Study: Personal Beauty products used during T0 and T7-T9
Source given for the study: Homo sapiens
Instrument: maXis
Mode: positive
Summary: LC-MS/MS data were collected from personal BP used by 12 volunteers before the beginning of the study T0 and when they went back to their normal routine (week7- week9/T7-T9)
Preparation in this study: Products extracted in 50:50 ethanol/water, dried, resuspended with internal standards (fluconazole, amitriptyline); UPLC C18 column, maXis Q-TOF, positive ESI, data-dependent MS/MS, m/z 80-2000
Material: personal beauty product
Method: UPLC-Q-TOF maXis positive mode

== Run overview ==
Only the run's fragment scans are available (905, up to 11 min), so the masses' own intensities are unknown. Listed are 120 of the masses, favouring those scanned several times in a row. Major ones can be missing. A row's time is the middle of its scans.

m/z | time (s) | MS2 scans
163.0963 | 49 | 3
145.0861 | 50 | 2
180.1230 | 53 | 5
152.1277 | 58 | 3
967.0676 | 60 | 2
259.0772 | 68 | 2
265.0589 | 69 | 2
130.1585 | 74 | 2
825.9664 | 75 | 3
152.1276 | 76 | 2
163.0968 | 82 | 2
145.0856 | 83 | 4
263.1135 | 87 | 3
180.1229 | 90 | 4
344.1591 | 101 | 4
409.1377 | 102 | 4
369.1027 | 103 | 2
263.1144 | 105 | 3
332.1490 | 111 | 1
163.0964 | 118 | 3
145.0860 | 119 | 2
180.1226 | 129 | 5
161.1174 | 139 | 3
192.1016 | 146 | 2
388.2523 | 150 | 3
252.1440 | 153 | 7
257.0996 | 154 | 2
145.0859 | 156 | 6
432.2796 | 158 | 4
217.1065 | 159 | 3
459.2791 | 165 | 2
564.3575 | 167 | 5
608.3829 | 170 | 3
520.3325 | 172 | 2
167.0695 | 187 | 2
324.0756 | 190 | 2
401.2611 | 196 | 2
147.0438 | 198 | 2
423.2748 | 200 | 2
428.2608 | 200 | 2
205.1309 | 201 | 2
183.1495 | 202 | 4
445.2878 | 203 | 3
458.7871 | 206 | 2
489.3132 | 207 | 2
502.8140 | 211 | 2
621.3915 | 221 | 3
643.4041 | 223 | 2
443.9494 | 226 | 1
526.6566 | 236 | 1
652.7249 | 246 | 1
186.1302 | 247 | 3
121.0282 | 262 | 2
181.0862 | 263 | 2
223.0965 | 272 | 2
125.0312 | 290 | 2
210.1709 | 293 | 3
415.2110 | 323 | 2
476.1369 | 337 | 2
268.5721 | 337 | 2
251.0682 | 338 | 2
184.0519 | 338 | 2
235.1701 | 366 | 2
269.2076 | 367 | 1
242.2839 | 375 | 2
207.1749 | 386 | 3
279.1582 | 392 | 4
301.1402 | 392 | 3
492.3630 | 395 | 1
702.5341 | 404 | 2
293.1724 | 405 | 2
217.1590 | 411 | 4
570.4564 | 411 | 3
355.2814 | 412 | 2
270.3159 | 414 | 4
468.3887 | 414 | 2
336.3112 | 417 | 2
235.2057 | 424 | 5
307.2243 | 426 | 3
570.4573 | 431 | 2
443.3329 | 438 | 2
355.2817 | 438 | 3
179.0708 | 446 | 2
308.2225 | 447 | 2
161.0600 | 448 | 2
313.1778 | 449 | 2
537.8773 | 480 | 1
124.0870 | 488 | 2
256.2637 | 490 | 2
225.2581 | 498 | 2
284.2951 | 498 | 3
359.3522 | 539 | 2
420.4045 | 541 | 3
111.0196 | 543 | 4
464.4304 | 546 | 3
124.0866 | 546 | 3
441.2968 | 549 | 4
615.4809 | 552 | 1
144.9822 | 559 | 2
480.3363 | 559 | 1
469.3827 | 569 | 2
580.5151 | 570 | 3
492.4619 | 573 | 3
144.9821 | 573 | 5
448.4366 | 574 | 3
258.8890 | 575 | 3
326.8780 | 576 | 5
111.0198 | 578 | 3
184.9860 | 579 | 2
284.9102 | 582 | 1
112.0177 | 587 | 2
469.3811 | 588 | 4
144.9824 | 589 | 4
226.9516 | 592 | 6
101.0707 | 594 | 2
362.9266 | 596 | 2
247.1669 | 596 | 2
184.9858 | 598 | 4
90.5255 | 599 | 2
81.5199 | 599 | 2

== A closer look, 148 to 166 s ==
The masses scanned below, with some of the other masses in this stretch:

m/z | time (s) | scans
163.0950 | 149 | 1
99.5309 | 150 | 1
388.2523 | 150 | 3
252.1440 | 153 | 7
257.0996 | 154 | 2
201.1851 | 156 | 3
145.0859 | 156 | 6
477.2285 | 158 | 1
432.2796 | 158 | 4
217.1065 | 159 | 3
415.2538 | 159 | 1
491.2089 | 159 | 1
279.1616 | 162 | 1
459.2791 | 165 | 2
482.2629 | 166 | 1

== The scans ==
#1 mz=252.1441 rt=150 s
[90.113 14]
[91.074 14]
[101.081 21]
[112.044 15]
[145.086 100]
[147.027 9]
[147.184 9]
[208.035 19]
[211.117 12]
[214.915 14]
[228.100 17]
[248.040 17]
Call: Fragments with one fitting formula: 101.081 C3H9N4+, 91.074 C4H11O2+. Tentative formulas, best first: C10H22NO6+, score 0.12. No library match.

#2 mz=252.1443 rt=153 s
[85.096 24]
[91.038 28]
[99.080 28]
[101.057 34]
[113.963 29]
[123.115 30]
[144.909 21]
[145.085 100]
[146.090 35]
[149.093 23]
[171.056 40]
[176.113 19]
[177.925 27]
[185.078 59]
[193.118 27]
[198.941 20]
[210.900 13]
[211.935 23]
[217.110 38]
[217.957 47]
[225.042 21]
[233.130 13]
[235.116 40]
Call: Losses from the precursor: NH3 to 235.116. Fragments with one fitting formula: 91.038 C3H7O3+. Formula: undetermined. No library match.

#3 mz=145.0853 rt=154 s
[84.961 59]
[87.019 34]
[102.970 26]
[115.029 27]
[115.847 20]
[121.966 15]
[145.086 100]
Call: Best ion formula, uncertain: C7H13O3+. A better scan would help confirm this. Some main peaks are unassigned, so the spectrum may be mixed.

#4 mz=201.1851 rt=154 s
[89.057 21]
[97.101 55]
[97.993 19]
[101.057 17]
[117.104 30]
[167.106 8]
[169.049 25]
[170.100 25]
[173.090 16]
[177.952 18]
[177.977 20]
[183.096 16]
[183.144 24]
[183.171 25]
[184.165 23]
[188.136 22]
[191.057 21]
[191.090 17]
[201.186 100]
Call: Best ion formula, uncertain: C12H25O2+. Some main peaks are unassigned, so the spectrum may be mixed.

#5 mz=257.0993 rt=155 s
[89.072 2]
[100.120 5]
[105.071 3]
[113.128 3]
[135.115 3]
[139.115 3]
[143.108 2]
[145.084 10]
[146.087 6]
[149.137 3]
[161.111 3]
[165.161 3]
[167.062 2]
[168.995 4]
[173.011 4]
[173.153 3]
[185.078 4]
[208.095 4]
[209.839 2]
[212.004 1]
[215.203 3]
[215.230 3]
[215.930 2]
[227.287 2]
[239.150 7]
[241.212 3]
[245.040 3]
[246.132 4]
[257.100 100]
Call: Fragments with one fitting formula: 143.108 C8H15O2+, 105.071 C8H9+, 89.072 C3H9N2O+. Formula: undetermined. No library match.

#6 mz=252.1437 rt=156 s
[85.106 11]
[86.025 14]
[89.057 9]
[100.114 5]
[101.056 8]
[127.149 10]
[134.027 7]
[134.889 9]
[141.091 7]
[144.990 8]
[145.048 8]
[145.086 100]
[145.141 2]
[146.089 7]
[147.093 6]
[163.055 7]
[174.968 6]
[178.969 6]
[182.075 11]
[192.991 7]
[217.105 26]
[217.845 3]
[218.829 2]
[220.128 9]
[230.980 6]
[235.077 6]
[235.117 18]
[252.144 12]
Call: Best ion formula, uncertain: C10H22NO6+. (p = 0.54).
Annotated peaks: 127.149: C9H19+ (loss of CH3NO6) | 141.091: C8H13O2+ | 145.086: C7H13O3+ (loss of C3H9NO3) | 217.105: C10H17O5+ (loss of H2O + NH3) | 235.117: C10H19O6+ (loss of NH3) | 252.144: precursor

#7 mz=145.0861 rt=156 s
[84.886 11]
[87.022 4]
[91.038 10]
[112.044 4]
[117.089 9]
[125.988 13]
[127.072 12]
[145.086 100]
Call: Best ion formula, uncertain: C7H13O3+.

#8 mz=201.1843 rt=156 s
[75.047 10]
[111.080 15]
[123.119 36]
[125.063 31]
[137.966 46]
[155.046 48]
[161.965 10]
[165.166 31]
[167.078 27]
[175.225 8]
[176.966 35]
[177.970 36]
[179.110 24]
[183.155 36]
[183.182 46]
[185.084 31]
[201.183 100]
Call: Best ion formula, uncertain: C12H25O2+. A better scan would help confirm this. Some main peaks are unassigned, so the spectrum may be mixed.

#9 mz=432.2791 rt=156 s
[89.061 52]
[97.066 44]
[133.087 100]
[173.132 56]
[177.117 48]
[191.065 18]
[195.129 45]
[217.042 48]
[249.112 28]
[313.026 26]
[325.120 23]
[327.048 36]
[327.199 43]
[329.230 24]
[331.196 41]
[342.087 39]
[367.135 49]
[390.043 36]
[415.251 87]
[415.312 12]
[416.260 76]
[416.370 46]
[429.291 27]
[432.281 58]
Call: Composition C18H42NO10+; not identified further. A better scan would help confirm this.

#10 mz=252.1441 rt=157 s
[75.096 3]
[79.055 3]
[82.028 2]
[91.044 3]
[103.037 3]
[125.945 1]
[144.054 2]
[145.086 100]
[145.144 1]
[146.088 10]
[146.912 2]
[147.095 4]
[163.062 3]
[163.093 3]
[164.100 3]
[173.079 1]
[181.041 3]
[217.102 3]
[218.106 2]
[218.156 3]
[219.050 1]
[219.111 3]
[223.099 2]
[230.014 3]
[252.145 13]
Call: Tentative formulas, best first: C10H22NO6+, score 0.23. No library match.

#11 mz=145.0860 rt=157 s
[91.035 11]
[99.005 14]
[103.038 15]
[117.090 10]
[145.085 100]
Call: C7H13O3+; most likely C7H12O3 as [M+H]+. No structure assigned.

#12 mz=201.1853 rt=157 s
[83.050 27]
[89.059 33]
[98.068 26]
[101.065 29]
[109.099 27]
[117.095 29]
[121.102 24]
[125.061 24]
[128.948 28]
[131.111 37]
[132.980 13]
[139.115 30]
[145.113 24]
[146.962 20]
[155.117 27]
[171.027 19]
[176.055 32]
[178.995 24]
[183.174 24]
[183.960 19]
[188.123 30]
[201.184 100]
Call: Best ion formula, uncertain: C12H25O2+. Some main peaks are unassigned, so the spectrum may be mixed.

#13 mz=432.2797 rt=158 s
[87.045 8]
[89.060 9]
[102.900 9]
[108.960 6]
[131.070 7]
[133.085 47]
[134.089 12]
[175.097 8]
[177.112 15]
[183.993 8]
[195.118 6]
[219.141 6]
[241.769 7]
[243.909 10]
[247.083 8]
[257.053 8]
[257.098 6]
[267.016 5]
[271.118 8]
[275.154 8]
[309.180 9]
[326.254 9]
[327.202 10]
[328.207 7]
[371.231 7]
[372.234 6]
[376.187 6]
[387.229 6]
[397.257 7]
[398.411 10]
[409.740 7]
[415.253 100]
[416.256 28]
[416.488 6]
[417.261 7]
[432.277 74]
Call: Best ion formula, uncertain: C18H42NO10+. Another ion of the same compound would help confirm this. (p = 0.63).
Annotated peaks: 87.045: C4H7O2+ | 89.060: C4H9O2+ | 131.070: C6H11O3+ | 133.085: C6H13O3+ | 175.097: C8H15O4+ | 177.112: C8H17O4+ | 195.118: C15H15+ | 327.202: C14H31O8+ (loss of C4H11NO2) | 415.253: C18H39O10+ (loss of NH3) | 432.277: precursor

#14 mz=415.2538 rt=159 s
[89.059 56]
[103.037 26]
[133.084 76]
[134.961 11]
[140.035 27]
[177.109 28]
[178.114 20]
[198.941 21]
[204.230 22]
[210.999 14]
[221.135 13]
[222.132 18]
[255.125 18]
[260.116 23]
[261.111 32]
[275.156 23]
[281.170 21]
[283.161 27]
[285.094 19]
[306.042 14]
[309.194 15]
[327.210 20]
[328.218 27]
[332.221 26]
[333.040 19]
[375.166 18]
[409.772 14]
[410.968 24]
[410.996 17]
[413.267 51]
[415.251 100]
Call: Composition C18H39O10+; not identified further. A better scan would help confirm this. Some main peaks are unassigned, so the spectrum may be mixed.

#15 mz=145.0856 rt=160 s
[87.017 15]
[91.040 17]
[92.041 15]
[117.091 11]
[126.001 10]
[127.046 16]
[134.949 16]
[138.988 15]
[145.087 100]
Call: Best ion formula, uncertain: C7H13O3+.

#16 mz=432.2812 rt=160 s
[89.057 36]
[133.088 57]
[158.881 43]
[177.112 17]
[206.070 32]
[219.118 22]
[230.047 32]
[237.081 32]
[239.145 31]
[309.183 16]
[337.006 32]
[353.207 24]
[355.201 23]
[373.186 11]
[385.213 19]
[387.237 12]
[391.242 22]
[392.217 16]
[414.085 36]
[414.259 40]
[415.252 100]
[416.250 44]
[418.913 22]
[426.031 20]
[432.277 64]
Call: Composition C18H42NO10+; not identified further. A better scan would help confirm this. Some main peaks are unassigned, so the spectrum may be mixed.

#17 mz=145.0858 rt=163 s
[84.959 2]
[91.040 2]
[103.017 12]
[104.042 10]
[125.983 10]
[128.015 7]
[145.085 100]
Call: Best ion formula, uncertain: C7H13O3+.

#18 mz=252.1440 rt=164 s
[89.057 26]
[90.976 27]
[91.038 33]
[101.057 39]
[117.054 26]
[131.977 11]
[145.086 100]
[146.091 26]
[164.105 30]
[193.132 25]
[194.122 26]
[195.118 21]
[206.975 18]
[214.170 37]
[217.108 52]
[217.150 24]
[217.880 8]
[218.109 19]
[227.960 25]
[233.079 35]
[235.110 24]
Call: Losses from the precursor: H2O + NH3 to 217.108. Fragments with one fitting formula: 117.054 C5H9O3+, 91.038 C3H7O3+. Formula: undetermined. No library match.

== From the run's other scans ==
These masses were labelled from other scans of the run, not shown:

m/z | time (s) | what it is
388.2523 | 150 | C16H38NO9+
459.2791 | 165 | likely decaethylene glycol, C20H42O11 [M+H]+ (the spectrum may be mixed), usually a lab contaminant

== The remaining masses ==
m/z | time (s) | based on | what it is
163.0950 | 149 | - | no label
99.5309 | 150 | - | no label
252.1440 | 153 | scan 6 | tentatively C10H22NO6+
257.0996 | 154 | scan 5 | no label
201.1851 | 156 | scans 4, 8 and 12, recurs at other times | tentatively C12H25O2+ (the spectrum may be mixed) (perhaps background, or a peak's tail)
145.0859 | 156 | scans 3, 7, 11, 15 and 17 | probably C7H12O3 [M+H]+
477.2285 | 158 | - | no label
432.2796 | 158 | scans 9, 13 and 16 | probably C18H42NO10+
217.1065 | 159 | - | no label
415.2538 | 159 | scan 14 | probably C18H39O10+ (the spectrum may be mixed), in a PEG-type series, so probably a contaminant
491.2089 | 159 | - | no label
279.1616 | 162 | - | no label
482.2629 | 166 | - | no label